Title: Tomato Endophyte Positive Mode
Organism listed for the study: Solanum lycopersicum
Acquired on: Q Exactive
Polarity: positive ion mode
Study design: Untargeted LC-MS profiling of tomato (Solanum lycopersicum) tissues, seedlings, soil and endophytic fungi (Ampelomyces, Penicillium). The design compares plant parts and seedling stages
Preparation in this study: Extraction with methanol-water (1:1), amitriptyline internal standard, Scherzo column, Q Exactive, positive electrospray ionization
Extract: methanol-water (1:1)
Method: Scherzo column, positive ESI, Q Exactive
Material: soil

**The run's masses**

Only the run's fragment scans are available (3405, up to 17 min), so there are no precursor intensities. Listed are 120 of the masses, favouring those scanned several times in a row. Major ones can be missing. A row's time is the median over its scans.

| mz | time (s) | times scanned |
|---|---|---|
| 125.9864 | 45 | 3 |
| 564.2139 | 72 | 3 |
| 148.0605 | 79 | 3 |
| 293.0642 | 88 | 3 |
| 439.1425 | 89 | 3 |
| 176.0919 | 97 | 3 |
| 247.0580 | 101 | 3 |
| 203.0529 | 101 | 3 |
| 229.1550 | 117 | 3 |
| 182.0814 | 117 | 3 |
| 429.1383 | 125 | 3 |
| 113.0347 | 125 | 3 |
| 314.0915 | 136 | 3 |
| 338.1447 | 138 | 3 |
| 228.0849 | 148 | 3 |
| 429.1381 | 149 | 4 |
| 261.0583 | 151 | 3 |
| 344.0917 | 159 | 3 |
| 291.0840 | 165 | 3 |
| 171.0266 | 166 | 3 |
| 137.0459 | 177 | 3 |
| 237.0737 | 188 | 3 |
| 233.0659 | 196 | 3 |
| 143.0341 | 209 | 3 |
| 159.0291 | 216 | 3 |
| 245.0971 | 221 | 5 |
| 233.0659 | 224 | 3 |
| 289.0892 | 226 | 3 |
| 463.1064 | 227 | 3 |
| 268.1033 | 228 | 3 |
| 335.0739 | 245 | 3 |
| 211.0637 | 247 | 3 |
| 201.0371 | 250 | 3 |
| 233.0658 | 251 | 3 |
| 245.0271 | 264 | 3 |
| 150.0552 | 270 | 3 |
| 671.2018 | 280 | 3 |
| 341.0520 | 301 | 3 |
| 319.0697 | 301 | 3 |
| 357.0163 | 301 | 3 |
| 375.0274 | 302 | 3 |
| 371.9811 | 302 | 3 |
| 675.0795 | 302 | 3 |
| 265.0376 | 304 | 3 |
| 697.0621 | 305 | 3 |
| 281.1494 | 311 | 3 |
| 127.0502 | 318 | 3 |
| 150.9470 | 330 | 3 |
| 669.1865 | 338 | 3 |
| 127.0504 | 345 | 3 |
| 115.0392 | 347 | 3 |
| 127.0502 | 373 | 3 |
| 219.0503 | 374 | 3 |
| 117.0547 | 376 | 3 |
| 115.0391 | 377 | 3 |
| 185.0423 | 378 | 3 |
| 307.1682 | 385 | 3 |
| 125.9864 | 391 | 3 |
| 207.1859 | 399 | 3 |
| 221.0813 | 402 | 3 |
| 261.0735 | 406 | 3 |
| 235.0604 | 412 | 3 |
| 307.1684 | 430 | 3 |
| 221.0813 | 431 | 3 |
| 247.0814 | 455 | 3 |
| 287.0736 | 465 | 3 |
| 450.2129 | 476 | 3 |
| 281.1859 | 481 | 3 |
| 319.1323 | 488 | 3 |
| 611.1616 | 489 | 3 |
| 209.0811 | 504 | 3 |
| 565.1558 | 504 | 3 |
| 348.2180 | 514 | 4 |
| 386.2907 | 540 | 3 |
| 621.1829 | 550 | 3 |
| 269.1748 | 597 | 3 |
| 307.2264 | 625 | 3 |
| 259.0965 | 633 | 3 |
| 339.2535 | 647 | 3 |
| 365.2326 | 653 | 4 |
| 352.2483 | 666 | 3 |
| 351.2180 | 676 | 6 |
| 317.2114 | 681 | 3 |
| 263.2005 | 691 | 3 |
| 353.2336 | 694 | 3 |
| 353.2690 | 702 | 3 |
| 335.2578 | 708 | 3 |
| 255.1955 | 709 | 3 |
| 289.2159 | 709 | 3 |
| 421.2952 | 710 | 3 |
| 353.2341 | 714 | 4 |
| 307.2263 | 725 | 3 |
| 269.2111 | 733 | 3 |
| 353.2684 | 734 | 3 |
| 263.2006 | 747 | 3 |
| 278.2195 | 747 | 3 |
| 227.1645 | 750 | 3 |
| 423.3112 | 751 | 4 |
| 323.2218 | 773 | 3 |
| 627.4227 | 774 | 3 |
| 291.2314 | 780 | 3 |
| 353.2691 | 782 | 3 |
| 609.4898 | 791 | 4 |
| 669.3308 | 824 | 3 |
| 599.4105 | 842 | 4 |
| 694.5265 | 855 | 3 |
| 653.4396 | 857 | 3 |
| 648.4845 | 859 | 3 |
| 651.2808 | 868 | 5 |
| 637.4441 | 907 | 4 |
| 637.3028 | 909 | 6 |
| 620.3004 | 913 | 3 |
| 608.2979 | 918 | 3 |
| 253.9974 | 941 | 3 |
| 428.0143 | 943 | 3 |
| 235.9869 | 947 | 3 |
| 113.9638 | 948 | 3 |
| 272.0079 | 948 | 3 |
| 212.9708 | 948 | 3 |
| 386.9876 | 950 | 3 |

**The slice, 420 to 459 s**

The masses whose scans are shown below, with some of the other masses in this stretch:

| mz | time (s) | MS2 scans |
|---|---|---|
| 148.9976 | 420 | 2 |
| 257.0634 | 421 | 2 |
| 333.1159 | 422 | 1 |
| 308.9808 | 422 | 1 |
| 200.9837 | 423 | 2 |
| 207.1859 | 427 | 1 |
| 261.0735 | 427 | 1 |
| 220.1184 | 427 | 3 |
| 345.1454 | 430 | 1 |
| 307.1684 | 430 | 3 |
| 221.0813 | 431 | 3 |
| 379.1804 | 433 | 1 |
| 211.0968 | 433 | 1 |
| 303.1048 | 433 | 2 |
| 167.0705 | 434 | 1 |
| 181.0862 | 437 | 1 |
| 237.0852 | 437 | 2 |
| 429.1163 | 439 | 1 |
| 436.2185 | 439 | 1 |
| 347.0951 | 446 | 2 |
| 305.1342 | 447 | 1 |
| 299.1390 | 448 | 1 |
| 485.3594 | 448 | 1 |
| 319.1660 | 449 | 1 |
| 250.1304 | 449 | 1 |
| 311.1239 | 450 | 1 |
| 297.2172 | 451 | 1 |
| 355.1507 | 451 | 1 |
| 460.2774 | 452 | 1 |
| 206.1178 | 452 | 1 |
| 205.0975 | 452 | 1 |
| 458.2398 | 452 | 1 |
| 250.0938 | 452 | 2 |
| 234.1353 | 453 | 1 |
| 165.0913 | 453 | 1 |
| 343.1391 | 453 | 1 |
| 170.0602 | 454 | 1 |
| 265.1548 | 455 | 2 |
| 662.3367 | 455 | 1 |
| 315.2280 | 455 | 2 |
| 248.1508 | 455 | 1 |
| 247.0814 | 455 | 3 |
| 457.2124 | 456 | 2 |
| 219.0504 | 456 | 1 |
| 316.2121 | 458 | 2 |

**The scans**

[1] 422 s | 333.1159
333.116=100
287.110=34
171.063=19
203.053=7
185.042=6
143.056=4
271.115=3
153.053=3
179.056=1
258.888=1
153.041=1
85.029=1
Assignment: Likely formula C12H22O9 ([M+Na]+, ion C12H22NaO9+). Estimated probability 0.96.
Assigned peaks:
153.053: C6H10NaO3+
171.063: C6H12NaO4+
185.042: C6H10NaO5+
203.053: C6H12NaO6+
271.115: C11H20NaO6+ (CH2O3 lost)
287.110: C11H20NaO7+ (CH2O2 lost)
333.116: C12H22NaO9+ (precursor)

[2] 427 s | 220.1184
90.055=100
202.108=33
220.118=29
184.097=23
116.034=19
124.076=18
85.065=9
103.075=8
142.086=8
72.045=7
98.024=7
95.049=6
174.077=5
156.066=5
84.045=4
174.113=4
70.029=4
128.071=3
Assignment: C9H17NO5, seen as [M+H]+. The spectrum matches pantothenic acid, CC(C)(CO)C(O)C(=O)NCCC(=O)O (MSI level 2). Stereochemistry is not determined. Belongs to Organic oxygen compounds > Organooxygen compounds.
Assigned peaks:
70.029: C3H4NO+
72.045: C3H6NO+
85.065: C5H9O+
90.055: C3H8NO2+
95.049: C6H7O+
98.024: C4H4NO2+
103.075: C5H11O2+ (piece *C(O)C(C)(C)CO)
116.034: C4H6NO3+ (piece *C(=O)NCCC(=O)O)
124.076: C7H10NO+
142.086: C7H12NO2+ (C2H6O3 lost)
174.113: C8H16NO3+ (CH2O2 lost)
184.097: C9H14NO3+ (2 H2O lost)
202.108: C9H16NO4+ (H2O lost)
220.118: C9H18NO5+ (precursor)

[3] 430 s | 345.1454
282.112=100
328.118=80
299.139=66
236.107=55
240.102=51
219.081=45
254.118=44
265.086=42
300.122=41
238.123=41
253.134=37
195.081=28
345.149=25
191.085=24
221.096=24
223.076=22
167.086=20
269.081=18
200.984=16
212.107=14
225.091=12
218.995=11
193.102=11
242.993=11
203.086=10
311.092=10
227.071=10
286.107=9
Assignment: Likely formula C18H20N2O5 ([M+H]+, ion C18H21N2O5+). Estimated probability 0.99. Class: Carboxylic acids and derivatives.
Ranked candidates for C18H20N2O5 [M+H]+:
NC(Cc1cccc(-c2cc(CC(N)C(=O)O)ccc2O)c1)C(=O)O (in silico) 0.09
NC(Cc1ccccc1-c1cc(O)ccc1CC(N)C(=O)O)C(=O)O 0.04
NC(Cc1ccc(-c2cc(CC(N)C(=O)O)ccc2O)cc1)C(=O)O (in silico) 0.03
other 0.84
Assigned peaks:
167.086: C13H11+
191.085: C15H11+
193.102: C15H13+
195.081: C14H11O+
203.086: C16H11+
212.107: C14H14NO+
219.081: C16H11O+
221.096: C16H13O+
223.076: C15H11O2+
225.091: C15H13O2+
227.071: C14H11O3+
236.107: C16H14NO+
238.123: C16H16NO+
240.102: C15H14NO2+
253.134: C16H17N2O+ (C2H4O4 lost)
254.118: C16H16NO2+ (C2H5NO3 lost)
265.086: C17H13O3+
269.081: C16H13O4+ (C2H8N2O lost)
282.112: C17H16NO3+ (CH5NO2 lost)
286.107: C16H16NO4+ (C2H5NO lost)
299.139: C17H19N2O3+ (CH2O2 lost)
300.122: C17H18NO4+ (CH3NO lost)
328.118: C18H18NO5+ (NH3 lost)
345.149: C18H21N2O5+ (precursor)

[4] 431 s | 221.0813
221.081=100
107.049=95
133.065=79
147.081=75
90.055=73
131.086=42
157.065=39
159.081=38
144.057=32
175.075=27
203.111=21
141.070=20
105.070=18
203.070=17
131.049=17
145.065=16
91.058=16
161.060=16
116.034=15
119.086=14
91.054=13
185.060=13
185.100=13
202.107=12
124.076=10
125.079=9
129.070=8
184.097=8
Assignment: Likely formula C12H12O4 ([M+H]+, ion C12H13O4+). Estimated probability 0.88.
Ranked candidates for C12H12O4 [M+H]+:
O=C1OCC2C1COC2c1ccc(O)cc1 0.16
other 0.84
Assigned peaks:
91.054: C7H7+
105.070: C8H9+
107.049: C7H7O+
119.086: C9H11+
129.070: C10H9+ (C2H4O4 lost)
131.049: C9H7O+ (C3H6O3 lost)
131.086: C10H11+ (C2H2O4 lost)
133.065: C9H9O+ (C3H4O3 lost)
141.070: C11H9+ (CH4O4 lost)
144.057: C10H8O+•
145.065: C10H9O+ (C2H4O3 lost)
147.081: C10H11O+ (C2H2O3 lost)
157.065: C11H9O+ (CH2O2 + H2O lost)
159.081: C11H11O+ (CH2O3 lost)
161.060: C10H9O2+ (C2H4O2 lost)
175.075: C11H11O2+ (CH2O2 lost)
185.060: C12H9O2+ (2 H2O lost)
203.070: C12H11O3+ (H2O lost)
221.081: C12H13O4+ (precursor)

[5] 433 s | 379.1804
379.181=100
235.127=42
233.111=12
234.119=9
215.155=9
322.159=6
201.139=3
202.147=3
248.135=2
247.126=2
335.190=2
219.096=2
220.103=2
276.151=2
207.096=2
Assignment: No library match. Tentative formulas, best first: C18H27N4O3S+ 0.23.

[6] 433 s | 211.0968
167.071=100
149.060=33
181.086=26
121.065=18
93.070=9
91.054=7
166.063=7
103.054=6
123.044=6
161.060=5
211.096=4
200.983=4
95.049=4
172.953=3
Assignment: Ion formula C11H15O4+; adduct and structure open. Estimated probability 1.00.
Assigned peaks:
91.054: C7H7+
93.070: C7H9+
103.054: C8H7+
121.065: C8H9O+ (C3H6O3 lost)
123.044: C7H7O2+ (C4H8O2 lost)
149.060: C9H9O2+ (C2H6O2 lost)
161.060: C10H9O2+
167.071: C9H11O3+ (C2H4O lost)
181.086: C10H13O3+ (CH2O lost)
211.096: C11H15O4+ (precursor)

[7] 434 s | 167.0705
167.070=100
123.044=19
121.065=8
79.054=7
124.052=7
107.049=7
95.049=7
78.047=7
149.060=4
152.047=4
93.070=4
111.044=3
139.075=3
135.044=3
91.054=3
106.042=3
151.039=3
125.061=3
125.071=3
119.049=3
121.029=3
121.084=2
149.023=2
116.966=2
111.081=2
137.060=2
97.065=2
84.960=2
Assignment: Ion formula C9H11O3+; adduct and structure open. Estimated probability 1.00.
Assigned peaks:
78.047: C6H6+•
79.054: C6H7+ (C3H4O3 lost)
91.054: C7H7+ (C2H4O3 lost)
93.070: C7H9+ (C2H2O3 lost)
95.049: C6H7O+ (C3H4O2 lost)
97.065: C6H9O+ (C3H2O2 lost)
106.042: C7H6O+•
107.049: C7H7O+ (C2H4O2 lost)
111.044: C6H7O2+ (C3H4O lost)
111.081: C7H11O+ (C2O2 lost)
119.049: C8H7O+ (CH4O2 lost)
121.029: C7H5O2+ (C2H6O lost)
121.065: C8H9O+ (CH2O2 lost)
123.044: C7H7O2+ (C2H4O lost)
124.052: C7H8O2+•
125.061: C7H9O2+ (C2H2O lost)
135.044: C8H7O2+ (CH4O lost)
137.060: C8H9O2+ (CH2O lost)
139.075: C8H11O2+ (CO lost)
149.060: C9H9O2+ (H2O lost)
151.039: C8H7O3+ (CH4 lost)
152.047: C8H8O3+•
167.070: C9H11O3+ (precursor)

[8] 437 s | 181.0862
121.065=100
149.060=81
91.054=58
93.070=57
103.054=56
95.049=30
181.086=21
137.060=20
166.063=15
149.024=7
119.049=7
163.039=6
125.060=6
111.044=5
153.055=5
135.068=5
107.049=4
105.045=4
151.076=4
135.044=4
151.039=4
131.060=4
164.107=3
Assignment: Ion formula C10H13O3+; adduct and structure open. Estimated probability 1.00.
Ranked candidates for C10H14O4 [M+H-H2O]+:
1-(4-hydroxy-3,5-dimethoxyphenyl)ethanol, COc1cc(C(C)O)cc(OC)c1O 0.18
4-(2-hydroxyethyl)-2,6-dimethoxyphenol, COc1cc(CCO)cc(OC)c1O 0.04
other 0.78
Assigned peaks:
91.054: C7H7+ (C3H6O3 lost)
93.070: C7H9+ (C3H4O3 lost)
95.049: C6H7O+ (C4H6O2 lost)
103.054: C8H7+ (C2H6O3 lost)
107.049: C7H7O+ (C3H6O2 lost)
111.044: C6H7O2+ (C4H6O lost)
119.049: C8H7O+ (C2H6O2 lost)
121.065: C8H9O+ (C2H4O2 lost)
125.060: C7H9O2+ (C3H4O lost)
137.060: C8H9O2+ (C2H4O lost)
149.060: C9H9O2+ (CH4O lost)
153.055: C8H9O3+ (C2H4 lost)
166.063: C9H10O3+•
181.086: C10H13O3+ (precursor)

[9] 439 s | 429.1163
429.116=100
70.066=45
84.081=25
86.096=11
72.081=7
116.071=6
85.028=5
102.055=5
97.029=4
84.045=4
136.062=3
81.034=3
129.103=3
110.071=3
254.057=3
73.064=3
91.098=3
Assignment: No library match. Tentative formulas, best first: C18H17N6O7+ 0.10. Small ions: 129.103 C6H13N2O+, 116.071 C5H10NO2+, 110.071 C5H8N3+, 102.055 C4H8NO2+, 97.029 C5H5O2+, 86.096 C5H12N+, 85.028 C4H5O2+, 84.081 C5H10N+, 84.045 C4H6NO+, 81.034 C5H5O+, 72.081 C4H10N+, 70.066 C4H8N+.

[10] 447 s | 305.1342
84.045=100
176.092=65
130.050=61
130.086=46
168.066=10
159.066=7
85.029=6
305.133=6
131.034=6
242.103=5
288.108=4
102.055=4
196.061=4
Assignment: Likely formula C12H20N2O7 ([M+H]+, ion C12H21N2O7+). Estimated probability 0.94. Class: Carboxylic acids and derivatives.
Ranked candidates for C12H20N2O7 [M+H]+:
CCOC(=O)CCC(NC(=O)CCC(N)C(=O)O)C(=O)O (in silico) 0.17
other 0.83
Assigned peaks:
84.045: C4H6NO+
85.029: C4H5O2+
102.055: C4H8NO2+
130.050: C5H8NO3+
130.086: C6H12NO2+
131.034: C5H7O4+
159.066: C7H11O4+
168.066: C8H10NO3+
176.092: C7H14NO4+
242.103: C11H16NO5+ (CH5NO2 lost)
288.108: C12H18NO7+ (NH3 lost)
305.133: C12H21N2O7+ (precursor)

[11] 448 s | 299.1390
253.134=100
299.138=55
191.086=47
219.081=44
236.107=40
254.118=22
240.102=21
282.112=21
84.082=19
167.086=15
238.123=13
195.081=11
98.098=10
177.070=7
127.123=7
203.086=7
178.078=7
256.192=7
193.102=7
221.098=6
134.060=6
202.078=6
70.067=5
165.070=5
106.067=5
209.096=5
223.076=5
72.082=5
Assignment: Likely formula C17H18N2O3 ([M+H]+, ion C17H19N2O3+). Estimated probability 0.97. Class: Carboxylic acids and derivatives.
Assigned peaks:
134.060: C8H8NO+
165.070: C13H9+
167.086: C13H11+
177.070: C14H9+
191.086: C15H11+
193.102: C15H13+
195.081: C14H11O+
203.086: C16H11+
209.096: C15H13O+ (C2H6N2O2 lost)
219.081: C16H11O+
223.076: C15H11O2+ (C2H8N2O lost)
236.107: C16H14NO+ (CH5NO2 lost)
238.123: C16H16NO+ (CH3NO2 lost)
240.102: C15H14NO2+ (C2H5NO lost)
253.134: C16H17N2O+ (CH2O2 lost)
254.118: C16H16NO2+ (CH3NO lost)
282.112: C17H16NO3+ (NH3 lost)
299.138: C17H19N2O3+ (precursor)

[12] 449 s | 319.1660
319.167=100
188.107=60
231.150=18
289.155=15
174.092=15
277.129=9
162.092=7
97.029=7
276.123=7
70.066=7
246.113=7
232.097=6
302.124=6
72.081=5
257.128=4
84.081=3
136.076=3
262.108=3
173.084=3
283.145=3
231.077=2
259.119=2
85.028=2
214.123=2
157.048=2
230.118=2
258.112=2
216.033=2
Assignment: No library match. Tentative formulas, best first: C17H23N2O4+ 0.20. Precursor loses CH2O to 289.155. Small ions: 136.076 C8H10NO+, 97.029 C5H5O2+, 84.081 C5H10N+, 72.081 C4H10N+, 70.066 C4H8N+.

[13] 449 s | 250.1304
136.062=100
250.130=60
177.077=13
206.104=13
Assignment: Likely formula C11H15N5O2 ([M+H]+, ion C11H16N5O2+). Estimated probability 0.95.
Assigned peaks:
136.062: C5H6N5+
177.077: C8H9N4O+ (C3H7NO lost)
206.104: C9H12N5O+ (C2H4O lost)
250.130: C11H16N5O2+ (precursor)

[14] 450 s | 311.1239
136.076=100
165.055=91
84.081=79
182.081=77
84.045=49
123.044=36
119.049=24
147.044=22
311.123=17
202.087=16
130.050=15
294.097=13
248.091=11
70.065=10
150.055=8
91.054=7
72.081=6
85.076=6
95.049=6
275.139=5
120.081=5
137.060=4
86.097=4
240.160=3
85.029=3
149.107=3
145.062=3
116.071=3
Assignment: Level 3: C14H18N2O6 | [M+H]+ | Glutamyltyrosine or isomer | C(CC(N)C(=O)O)C(=O)NC(Cc1ccc(O)cc1)C(=O)O. Belongs to Organic acids and derivatives > Carboxylic acids and derivatives.
Assigned peaks:
84.045: C4H6NO+
91.054: C7H7+
95.049: C6H7O+
119.049: C8H7O+
123.044: C7H7O2+
130.050: C5H8NO3+
136.076: C8H10NO+
147.044: C9H7O2+
165.055: C9H9O3+
182.081: C9H12NO3+
202.087: C12H12NO2+
248.091: C13H14NO4+ (CH5NO2 lost)
294.097: C14H16NO6+ (NH3 lost)
311.123: C14H19N2O6+ (precursor)

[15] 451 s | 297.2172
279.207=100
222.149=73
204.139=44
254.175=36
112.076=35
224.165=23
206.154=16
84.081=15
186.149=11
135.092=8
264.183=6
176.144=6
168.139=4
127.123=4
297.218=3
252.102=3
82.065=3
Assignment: Ion formula C16H29N2O3+; adduct and structure open. Estimated probability 0.91.
Assigned peaks:
84.081: C5H10N+
112.076: C6H10NO+
135.092: C8H11N2+
168.139: C10H18NO+
176.144: C12H18N+
186.149: C10H20NO2+
204.139: C13H18NO+
206.154: C13H20NO+ (C3H9NO2 lost)
222.149: C13H20NO2+ (C3H9NO lost)
224.165: C13H22NO2+ (C3H7NO lost)
254.175: C14H24NO3+ (C2H5N lost)
279.207: C16H27N2O2+ (H2O lost)
297.218: C16H29N2O3+ (precursor)

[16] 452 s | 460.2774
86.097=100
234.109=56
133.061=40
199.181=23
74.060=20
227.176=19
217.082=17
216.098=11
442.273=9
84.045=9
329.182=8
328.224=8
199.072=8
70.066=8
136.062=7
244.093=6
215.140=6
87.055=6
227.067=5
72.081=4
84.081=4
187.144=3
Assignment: Likely formula C20H37N5O7 ([M+H]+, ion C20H38N5O7+). Estimated probability 0.99.
Assigned peaks:
70.066: C4H8N+
72.081: C4H10N+
74.060: C3H8NO+
84.045: C4H6NO+
86.097: C5H12N+
87.055: C3H7N2O+
133.061: C4H9N2O3+
136.062: C5H6N5+
199.072: C8H11N2O4+
199.181: C11H23N2O+
215.140: C10H19N2O3+
216.098: C8H14N3O4+
217.082: C8H13N2O5+
227.067: C9H11N2O5+
227.176: C12H23N2O2+
234.109: C8H16N3O5+
244.093: C9H14N3O5+
328.224: C16H30N3O4+
329.182: C14H25N4O5+

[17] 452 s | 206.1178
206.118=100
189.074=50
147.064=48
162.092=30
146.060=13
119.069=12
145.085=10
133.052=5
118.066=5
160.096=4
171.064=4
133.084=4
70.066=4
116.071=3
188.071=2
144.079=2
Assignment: Tentative composition C12H16NO2+.

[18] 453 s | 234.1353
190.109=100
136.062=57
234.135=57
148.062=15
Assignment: Likely formula C11H15N5O ([M+H]+, ion C11H16N5O+). Estimated probability 0.96. Class: Imidazopyrimidines.
Assigned peaks:
136.062: C5H6N5+ (C6H10O lost)
148.062: C6H6N5+ (C5H10O lost)
190.109: C9H12N5+ (C2H4O lost)
234.135: C11H16N5O+ (precursor)

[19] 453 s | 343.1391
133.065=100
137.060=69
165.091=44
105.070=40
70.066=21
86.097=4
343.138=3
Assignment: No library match. Formula: undetermined. Small ions: 105.070 C8H9+, 70.066 C4H8N+.

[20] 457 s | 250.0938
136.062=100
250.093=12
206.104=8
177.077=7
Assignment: Likely formula C10H11N5O3 ([M+H]+, ion C10H12N5O3+). Estimated probability 0.85.
Ranked candidates for C10H11N5O3 [M+H]+:
Nc1ncnc2c1ncn2C1OC(CO)C2OC21 0.26
2-(6-aminopurin-9-yl)-5-methylideneoxolane-3,4-diol, C=C1OC(n2cnc3c(N)ncnc32)C(O)C1O 0.07
Nc1ncnc2c1ncn2C1OC(CO)=CC1O 0.06
other 0.61
Assigned peaks:
136.062: C5H6N5+
177.077: C8H9N4O+ (C2H3NO2 lost)
206.104: C9H12N5O+ (CO2 lost)
250.093: C10H12N5O3+ (precursor)

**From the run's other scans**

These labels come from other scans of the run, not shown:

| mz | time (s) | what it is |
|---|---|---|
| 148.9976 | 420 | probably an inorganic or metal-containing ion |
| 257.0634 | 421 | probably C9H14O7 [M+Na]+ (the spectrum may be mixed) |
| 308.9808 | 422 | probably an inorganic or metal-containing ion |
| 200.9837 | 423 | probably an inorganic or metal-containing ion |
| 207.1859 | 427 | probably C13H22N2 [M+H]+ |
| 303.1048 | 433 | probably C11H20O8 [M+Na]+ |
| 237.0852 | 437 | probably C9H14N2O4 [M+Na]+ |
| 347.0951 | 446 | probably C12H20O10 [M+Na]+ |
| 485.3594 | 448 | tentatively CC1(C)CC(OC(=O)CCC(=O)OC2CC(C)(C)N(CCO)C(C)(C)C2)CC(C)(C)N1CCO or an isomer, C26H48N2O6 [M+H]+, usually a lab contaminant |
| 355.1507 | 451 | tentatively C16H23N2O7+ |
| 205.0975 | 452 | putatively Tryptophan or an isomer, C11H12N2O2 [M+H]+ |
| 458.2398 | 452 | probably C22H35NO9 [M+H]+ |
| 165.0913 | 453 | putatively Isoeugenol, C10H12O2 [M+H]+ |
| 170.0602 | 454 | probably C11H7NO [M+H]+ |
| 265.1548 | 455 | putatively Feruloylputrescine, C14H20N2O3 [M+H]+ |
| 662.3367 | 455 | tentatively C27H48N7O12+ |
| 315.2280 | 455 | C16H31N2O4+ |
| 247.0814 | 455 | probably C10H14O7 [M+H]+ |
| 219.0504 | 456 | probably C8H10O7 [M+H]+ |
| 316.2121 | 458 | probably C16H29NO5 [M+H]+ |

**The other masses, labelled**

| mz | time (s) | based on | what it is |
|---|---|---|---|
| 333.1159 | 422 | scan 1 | probably C12H22O9 [M+Na]+ |
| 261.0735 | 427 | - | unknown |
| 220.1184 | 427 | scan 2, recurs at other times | putatively pantothenic acid, C9H17NO5 [M+H]+ (perhaps background, or a peak's tail) |
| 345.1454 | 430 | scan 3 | probably C18H20N2O5 [M+H]+ |
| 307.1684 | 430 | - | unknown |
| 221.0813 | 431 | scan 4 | probably C12H12O4 [M+H]+ |
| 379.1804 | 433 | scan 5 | unknown |
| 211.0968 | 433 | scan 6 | C11H15O4+ |
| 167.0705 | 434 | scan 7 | C9H11O3+ |
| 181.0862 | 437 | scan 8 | C10H13O3+ |
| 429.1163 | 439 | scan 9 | unknown |
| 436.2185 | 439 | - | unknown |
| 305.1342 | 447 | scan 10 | probably C12H20N2O7 [M+H]+ |
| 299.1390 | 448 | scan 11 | probably C17H18N2O3 [M+H]+ |
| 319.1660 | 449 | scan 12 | unknown |
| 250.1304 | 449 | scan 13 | probably C11H15N5O2 [M+H]+ |
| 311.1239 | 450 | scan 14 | tentatively Glutamyltyrosine or an isomer, C14H18N2O6 [M+H]+ |
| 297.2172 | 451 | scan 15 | C16H29N2O3+ |
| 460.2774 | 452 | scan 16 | probably C20H37N5O7 [M+H]+ |
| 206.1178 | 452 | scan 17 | tentatively C12H16NO2+ |
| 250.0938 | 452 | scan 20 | probably C10H11N5O3 [M+H]+ |
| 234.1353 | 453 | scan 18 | probably C11H15N5O [M+H]+ |
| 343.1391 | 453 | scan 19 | unknown |
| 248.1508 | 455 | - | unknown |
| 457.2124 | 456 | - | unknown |